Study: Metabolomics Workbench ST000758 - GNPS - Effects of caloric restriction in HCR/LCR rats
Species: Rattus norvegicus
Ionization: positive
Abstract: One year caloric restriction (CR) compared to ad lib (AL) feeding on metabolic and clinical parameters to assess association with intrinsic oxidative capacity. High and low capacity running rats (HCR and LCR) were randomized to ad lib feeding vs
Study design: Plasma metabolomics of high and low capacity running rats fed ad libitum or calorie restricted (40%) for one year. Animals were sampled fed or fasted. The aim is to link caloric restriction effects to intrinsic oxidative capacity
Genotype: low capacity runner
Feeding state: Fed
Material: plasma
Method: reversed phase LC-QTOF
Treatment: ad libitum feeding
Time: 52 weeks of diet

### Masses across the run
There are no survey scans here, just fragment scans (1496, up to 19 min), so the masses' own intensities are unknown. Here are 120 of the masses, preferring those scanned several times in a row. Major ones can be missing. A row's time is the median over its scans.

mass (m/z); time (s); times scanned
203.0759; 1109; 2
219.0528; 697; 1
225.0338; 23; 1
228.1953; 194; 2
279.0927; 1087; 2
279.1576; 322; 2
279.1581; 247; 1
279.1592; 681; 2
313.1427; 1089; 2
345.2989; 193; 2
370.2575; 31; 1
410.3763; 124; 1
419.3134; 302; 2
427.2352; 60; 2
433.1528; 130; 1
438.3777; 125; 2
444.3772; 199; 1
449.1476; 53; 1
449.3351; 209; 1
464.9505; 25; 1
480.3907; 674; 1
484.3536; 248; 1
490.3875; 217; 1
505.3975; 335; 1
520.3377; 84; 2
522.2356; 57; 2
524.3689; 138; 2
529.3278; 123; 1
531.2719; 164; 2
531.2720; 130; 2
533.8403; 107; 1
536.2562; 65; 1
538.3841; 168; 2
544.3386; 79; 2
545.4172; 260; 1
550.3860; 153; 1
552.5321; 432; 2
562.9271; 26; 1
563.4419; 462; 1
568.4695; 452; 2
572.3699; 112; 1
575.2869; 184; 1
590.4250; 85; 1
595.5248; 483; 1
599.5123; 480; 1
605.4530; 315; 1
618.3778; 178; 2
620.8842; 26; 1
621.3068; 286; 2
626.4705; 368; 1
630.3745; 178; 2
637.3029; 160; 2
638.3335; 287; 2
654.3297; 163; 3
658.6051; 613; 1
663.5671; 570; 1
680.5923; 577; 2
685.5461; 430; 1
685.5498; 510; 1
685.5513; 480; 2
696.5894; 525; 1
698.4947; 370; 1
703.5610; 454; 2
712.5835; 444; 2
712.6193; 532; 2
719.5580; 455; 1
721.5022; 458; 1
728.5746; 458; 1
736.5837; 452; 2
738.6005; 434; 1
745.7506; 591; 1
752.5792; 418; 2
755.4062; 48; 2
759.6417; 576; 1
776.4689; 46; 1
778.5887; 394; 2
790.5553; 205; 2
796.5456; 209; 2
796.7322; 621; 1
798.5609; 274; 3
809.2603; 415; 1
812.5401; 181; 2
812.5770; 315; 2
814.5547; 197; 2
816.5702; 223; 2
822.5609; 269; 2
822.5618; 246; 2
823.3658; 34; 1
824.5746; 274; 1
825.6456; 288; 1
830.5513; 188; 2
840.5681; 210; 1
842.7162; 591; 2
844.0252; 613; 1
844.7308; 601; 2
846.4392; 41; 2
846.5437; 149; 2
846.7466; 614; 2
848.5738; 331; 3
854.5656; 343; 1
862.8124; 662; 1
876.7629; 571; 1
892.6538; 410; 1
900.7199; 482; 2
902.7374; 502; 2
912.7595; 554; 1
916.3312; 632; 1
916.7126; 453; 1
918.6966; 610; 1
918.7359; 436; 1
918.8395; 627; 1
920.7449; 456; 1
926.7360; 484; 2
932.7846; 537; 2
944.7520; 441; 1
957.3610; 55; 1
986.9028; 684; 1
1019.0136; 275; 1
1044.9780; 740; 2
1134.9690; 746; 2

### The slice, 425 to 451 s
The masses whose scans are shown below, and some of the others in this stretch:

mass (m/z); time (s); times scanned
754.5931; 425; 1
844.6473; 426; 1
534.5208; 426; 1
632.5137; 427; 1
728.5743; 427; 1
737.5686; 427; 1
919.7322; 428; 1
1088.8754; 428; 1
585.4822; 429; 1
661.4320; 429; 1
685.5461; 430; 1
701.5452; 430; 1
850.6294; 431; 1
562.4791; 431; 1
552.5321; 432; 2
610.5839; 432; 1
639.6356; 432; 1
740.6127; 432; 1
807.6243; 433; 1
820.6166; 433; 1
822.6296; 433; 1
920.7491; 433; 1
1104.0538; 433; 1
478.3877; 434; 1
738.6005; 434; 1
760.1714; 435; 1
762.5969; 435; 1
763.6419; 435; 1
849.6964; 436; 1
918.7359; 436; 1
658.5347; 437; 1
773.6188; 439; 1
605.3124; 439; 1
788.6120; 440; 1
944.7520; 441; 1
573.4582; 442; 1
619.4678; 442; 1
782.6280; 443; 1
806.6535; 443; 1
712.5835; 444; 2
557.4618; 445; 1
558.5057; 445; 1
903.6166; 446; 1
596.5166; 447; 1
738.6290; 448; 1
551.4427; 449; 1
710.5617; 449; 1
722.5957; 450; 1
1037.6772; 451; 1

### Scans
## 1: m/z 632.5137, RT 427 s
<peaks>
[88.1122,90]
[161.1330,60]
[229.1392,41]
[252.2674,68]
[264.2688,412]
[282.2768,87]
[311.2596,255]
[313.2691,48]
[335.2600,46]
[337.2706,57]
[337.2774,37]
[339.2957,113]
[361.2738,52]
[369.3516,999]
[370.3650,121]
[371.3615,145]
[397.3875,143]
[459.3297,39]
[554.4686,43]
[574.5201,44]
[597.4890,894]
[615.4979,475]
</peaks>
Ion formula C39H70NO5+; adduct and structure open. Estimated probability 0.92.

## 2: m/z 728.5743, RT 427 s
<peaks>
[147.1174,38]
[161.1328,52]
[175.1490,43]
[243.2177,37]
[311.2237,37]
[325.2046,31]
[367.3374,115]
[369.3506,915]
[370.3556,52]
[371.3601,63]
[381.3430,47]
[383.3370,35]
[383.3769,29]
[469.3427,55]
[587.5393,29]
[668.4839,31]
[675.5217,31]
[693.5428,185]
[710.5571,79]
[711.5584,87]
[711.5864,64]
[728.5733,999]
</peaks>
Neutral losses: H2O + NH3 to 693.5428. Fragments with one fitting formula: 161.1328 C12H17+.

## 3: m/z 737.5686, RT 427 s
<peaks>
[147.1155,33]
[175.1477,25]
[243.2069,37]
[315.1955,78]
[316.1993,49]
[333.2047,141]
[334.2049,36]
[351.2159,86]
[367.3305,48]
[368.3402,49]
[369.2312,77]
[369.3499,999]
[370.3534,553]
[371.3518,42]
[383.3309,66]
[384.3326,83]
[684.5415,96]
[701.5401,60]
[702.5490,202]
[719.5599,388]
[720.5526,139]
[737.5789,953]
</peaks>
Neutral losses: H2O to 719.5599. Likely formula C47H76O6 ([M+H]+, ion C47H77O6+). A better scan would help confirm this. Estimated probability 0.70.
Structure candidates for C47H76O6 [M+H]+, most likely first: CCCCCC(O)C=CC1C(=O)CC(O)C1CC(=O)CCCCC(=O)OC1CCC2(C)C(=CCC3C2CCC2(C)C(C(C)CCCC(C)C)CCC32)C1 (in silico) (0.07) | CCCCCC=CC=CC1CC(C(CC=CCCCC(=O)OC2CCC3(C)C(=CCC4C3CCC3(C)C(C(C)CCCC(C)C)CCC43)C2)OO)OO1 (0.05) | CCCCCC=CCC(C=CC1C2CC(OO2)C1CCCC(=O)OC1CCC2(C)C(=CCC3C2CCC2(C)C(C(C)CCCC(C)C)CCC32)C1)OO (0.05) | something else (0.83)

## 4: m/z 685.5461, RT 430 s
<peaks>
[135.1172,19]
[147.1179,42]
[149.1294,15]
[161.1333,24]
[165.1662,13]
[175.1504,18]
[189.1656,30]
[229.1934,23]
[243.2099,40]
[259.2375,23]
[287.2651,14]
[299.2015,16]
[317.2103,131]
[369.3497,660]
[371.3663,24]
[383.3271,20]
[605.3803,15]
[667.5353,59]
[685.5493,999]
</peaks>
Assigned product ions: 369.3497 C27H45+, 317.2103 C20H29O3+, 243.2099 C18H27+, 147.1179 C11H15+. Best ion formula, uncertain: C47H73O3+. Estimated probability 0.57.
Structure candidates, most likely first: CCCCCC(O)C=CC1C(=O)C=CC1CC=CCCCC(=O)OC1CCC2(C)C(=CCC3C2CCC2(C)C(C(C)CCCC(C)C)CCC32)C1 as [M+H-H2O]+ (0.12) | CCCCCC=CC=C1C(=O)C=CC1CC=CCCCC(=O)OC1CCC2(C)C(=CCC3C2CCC2(C)C(C(C)CCCC(C)C)CCC32)C1 as [M+H]+ (in silico) (0.05) | CCCCCC(O)C=CC1C(O)CC(=O)C1CC=CCCCC(=O)OC1CCC2(C)C(=CCC3C2CCC2(C)C(C(C)CCCC(C)C)CCC32)C1 as [M+H-2H2O]+ (0.05) | something else (0.78)

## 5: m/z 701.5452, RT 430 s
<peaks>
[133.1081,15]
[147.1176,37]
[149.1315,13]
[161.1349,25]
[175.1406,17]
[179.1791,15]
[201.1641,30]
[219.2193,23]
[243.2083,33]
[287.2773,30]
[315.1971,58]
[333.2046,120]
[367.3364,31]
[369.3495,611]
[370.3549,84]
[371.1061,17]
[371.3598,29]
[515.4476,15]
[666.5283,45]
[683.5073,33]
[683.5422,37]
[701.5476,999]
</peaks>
Comes out with scan 3, and the two masses fit one molecule, C47H76O6, as [M+H]+ there and [M+H-2H2O]+ here. That would make the ion C47H73O4+.

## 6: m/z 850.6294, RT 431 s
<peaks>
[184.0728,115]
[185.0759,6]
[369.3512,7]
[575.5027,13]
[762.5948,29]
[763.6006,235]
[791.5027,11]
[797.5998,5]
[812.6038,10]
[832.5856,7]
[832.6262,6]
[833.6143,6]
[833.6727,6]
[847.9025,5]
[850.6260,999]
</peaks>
Likely formula C49H88NO8P ([M+H]+, ion C49H89NO8P+). Estimated probability 0.86.

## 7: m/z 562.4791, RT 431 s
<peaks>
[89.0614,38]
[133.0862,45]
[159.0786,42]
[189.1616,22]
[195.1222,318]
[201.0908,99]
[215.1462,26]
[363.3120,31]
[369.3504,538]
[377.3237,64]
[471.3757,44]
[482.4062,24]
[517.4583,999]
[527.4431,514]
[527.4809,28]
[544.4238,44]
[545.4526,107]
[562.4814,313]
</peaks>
Neutral losses: H2O + NH3 to 527.4431, CH3NO to 517.4583. Assigned product ions: 517.4583 C34H61O3+, 369.3504 C27H45+. Best ion formula, uncertain: C35H64NO4+. Estimated probability 0.76.
Structure candidates for C35H60O4 [M+NH4]+, most likely first: CC(C)CCCC1(C)C(CCC(C)C)CC2(CCC(C)C)C(=O)C1(C(=O)C(C)C)C(=O)C(CCC(C)C)=C2O (0.17) | something else (0.83)

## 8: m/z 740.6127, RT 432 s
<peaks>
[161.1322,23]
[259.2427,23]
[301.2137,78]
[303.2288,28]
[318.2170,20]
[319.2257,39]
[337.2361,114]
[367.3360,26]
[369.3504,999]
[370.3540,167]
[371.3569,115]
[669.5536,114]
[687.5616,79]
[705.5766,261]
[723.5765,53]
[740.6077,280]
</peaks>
Neutral losses: H2O + NH3 to 705.5766. Assigned ions: 705.5766 C47H77O4+, 369.3504 C27H45+, 337.2361 C20H33O4+, 301.2137 C20H29O2+. Likely formula C47H78O5 ([M+NH4]+, ion C47H82NO5+). Estimated probability 0.78.

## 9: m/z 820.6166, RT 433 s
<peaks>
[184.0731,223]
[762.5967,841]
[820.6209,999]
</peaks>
Likely formula C48H86NO7P ([M+H]+, ion C48H87NO7P+). Estimated probability 0.82.

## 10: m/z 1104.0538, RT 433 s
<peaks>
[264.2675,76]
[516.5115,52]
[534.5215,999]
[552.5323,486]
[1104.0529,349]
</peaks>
Best ion formula, uncertain: C70H139N2O6+. Much of the strong signal is not assigned to this ion.

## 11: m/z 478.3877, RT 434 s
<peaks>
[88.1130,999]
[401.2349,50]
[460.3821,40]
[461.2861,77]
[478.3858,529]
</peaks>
Best ion formula, uncertain: C29H52NO4+. Estimated probability 0.62.

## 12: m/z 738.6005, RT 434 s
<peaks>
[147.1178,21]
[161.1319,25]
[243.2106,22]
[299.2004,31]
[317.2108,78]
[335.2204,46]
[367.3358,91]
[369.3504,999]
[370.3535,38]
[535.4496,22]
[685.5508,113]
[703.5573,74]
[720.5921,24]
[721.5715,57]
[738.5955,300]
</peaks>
Tentatively CCCCCC(O)C=CC1C(O)CC(=O)C1CC=CCCCC(=O)OC1CCC2(C)C(=CCC3C2CCC2(C)C(C(C)CCCC(C)C)CCC32)C1 or a related isomer (C47H76O5, [M+NH4]+). Estimated probability 0.51.
Structure candidates for C47H76O5 [M+NH4]+, most likely first: CCCCCC(O)C=CC1C(O)CC(=O)C1CC=CCCCC(=O)OC1CCC2(C)C(=CCC3C2CCC2(C)C(C(C)CCCC(C)C)CCC32)C1 (0.30) | something else (0.70)

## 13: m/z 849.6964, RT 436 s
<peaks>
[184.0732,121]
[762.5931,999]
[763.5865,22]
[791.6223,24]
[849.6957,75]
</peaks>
Ion formula C47H98N2O8P+; adduct and structure open.

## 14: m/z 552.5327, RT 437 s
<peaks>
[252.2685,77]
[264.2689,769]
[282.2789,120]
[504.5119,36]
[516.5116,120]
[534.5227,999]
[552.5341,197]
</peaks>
Fragments: 534.5227 C35H68NO2+, 264.2689 C18H34N+. ceramide; Cer 18:1;O2/17:0; C35H69NO3; [M+H]+.

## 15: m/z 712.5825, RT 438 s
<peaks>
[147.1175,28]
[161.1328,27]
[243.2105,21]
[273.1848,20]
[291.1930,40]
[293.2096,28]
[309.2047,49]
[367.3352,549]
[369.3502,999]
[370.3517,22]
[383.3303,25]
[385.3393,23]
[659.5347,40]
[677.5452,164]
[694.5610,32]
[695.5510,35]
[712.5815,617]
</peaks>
Assigned ions: 677.5452 C45H73O4+, 369.3502 C27H45+, 367.3352 C27H43+. Likely formula C45H74O5 ([M+NH4]+, ion C45H78NO5+). Estimated probability 0.81.
Structure candidates for C45H74O5 [M+NH4]+, most likely first: CCCCCC(O)C=CC1C(O)CC(O)C1CC=CCC(=O)OC1CCC2(C)C(=CCC3C2CCC2(C)C(C(C)CCCC(C)C)CCC32)C1 (0.26) | something else (0.74)

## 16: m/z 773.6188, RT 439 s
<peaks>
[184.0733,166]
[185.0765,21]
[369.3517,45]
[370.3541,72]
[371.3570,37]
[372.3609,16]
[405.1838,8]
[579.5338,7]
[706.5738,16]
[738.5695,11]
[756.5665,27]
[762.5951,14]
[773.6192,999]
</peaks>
Tentatively the lipid PC O-36:2 (C44H86NO7P, [M+H]+). What was isolated is the M+1 isotope of that ion. Estimated probability 0.51.

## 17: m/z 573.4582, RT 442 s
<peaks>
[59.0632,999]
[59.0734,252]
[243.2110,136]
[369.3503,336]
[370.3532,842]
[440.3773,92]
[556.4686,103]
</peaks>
Best ion formula, uncertain: C35H66KO3+. This ion alone may not settle the call.

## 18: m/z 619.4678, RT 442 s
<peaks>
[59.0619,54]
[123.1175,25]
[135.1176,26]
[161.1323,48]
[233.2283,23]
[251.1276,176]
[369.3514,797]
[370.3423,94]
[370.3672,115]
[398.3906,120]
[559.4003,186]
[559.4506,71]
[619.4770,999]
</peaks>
Best ion formula, uncertain: C41H63O4+. This ion alone may not settle the call. Estimated probability 0.83.

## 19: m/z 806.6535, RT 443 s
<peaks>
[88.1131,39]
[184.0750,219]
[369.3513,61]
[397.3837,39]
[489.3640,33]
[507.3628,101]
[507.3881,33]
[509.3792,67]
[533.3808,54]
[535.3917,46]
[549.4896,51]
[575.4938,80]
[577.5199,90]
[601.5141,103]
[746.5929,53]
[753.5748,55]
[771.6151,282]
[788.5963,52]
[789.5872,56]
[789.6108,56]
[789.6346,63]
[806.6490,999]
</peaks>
Neutral losses: NH3 to 789.6346. Fragments with one fitting formula: 88.1131 C5H14N+.

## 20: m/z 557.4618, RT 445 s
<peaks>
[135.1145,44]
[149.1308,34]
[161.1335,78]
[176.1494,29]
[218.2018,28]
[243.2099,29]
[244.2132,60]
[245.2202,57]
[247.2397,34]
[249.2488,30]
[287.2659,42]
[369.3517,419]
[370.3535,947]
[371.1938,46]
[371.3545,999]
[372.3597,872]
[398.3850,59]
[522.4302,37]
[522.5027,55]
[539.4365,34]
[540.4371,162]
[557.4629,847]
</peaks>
Neutral losses: NH3 to 540.4371. Candidate ion formulas, none certain: C35H61N2O3+ 0.73. Under C35H61N2O3+: assigned product ions: 540.4371 C35H58NO3+, 369.3517 C27H45+, 161.1335 C12H17+.

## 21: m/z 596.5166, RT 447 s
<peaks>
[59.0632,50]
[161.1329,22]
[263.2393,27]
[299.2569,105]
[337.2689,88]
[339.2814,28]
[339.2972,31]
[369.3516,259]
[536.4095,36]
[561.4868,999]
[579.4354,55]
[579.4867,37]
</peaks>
Neutral losses: H2O + NH3 to 561.4868. Best ion formula, uncertain: C36H70NO5+. A better scan would help confirm this. Estimated probability 0.53.

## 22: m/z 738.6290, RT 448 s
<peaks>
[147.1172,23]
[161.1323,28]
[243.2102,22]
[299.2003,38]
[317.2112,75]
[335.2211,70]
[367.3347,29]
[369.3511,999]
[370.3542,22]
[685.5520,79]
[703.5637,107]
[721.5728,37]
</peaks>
Peaks explained: 369.3511 C27H45+, 317.2112 C20H29O3+. Best ion formula, uncertain: C48H84NO4+. Estimated probability 0.61.
Structure candidates for C48H80O4 [M+NH4]+, most likely first: CCCCCC1CCC(C2CCC(OC(=O)CCC(=O)OC3CCC4(C)C(=CCC5C4CCC4(C)C(C(C)CCCC(C)C)CCC54)C3)CC2)CC1 (0.31) | something else (0.69)

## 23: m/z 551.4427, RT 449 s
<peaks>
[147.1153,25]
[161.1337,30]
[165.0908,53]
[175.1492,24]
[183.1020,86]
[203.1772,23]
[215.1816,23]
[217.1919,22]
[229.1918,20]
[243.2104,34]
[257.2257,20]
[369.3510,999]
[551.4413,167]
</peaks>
Peaks explained: 369.3510 C27H45+, 183.1020 C10H15O3+, 165.0908 C10H13O2+. Probably CE 10:3;O, C37H58O3, as [M+H]+. Estimated probability 0.73.

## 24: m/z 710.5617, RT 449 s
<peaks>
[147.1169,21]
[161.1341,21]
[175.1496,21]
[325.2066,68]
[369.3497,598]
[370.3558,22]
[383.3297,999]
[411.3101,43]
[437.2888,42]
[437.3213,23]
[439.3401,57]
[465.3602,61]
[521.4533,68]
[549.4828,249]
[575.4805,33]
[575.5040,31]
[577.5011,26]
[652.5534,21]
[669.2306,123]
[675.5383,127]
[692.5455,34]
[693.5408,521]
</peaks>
Likely formula C45H72O5 ([M+NH4]+, ion C45H76NO5+). Estimated probability 0.91.

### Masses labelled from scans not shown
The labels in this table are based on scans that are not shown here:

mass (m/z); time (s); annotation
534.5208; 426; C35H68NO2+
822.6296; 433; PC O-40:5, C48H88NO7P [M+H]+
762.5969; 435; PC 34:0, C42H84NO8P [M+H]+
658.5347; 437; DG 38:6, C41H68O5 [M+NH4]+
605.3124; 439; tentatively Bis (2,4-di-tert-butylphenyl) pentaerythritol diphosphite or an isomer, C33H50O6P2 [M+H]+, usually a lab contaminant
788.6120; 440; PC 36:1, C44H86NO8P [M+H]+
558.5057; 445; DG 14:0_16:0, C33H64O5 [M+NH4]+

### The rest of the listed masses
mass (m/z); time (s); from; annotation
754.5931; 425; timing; probably [M+NH4]+ of the molecule that gives 737.5686 (C47H76O6)
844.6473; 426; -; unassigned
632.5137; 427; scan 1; C39H70NO5+
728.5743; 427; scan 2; unassigned
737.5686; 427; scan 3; probably C47H76O6 [M+H]+
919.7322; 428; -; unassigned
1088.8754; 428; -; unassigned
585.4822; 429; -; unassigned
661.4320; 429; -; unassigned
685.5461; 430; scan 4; tentatively C47H73O3+
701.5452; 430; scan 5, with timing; probably [M+H-2H2O]+ of the molecule that gives 737.5686 (C47H76O6)
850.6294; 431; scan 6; probably C49H88NO8P [M+H]+
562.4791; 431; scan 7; tentatively C35H64NO4+
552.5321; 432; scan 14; Cer 18:1;O2/17:0, C35H69NO3 [M+H]+
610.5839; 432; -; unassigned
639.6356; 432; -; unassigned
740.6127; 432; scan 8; probably C47H78O5 [M+NH4]+
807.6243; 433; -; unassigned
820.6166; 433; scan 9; probably C48H86NO7P [M+H]+
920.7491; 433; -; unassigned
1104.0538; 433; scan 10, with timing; probably [2M+H]+ of the molecule that gives 552.5321 (Cer 18:1;O2/17:0)
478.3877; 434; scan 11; tentatively C29H52NO4+
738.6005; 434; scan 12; tentatively CCCCCC(O)C=CC1C(O)CC(=O)C1CC=CCCCC(=O)OC1CCC2(C)C(=CCC3C2CCC2(C)C(C(C)CCCC(C)C)CCC32)C1 or an isomer, C47H76O5 [M+NH4]+
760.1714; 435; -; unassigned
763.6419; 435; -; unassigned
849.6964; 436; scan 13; probably C47H98N2O8P+
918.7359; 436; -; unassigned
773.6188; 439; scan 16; perhaps an isotope peak of C44H87NO7P+
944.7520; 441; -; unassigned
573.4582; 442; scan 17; tentatively C35H66KO3+
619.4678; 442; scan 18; tentatively C41H63O4+
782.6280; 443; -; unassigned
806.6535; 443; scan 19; unassigned
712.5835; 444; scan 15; probably C45H74O5 [M+NH4]+
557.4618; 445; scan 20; unassigned
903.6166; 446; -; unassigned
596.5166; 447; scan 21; tentatively C36H70NO5+
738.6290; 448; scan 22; tentatively C48H84NO4+
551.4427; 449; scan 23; likely CE 10:3;O, C37H58O3 [M+H]+
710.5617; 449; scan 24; probably C45H72O5 [M+NH4]+
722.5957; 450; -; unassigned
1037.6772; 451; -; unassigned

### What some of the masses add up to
- At 427 s, 3 masses probably come from one molecule, C47H76O6: 737.5686 [M+H]+, 754.5931 [M+NH4]+ and 701.5452 [M+H-2H2O]+.
- At 432 s, 2 masses probably come from one molecule, Cer 18:1;O2/17:0 (C35H69NO3): 552.5321 [M+H]+ and 1104.0538 [2M+H]+.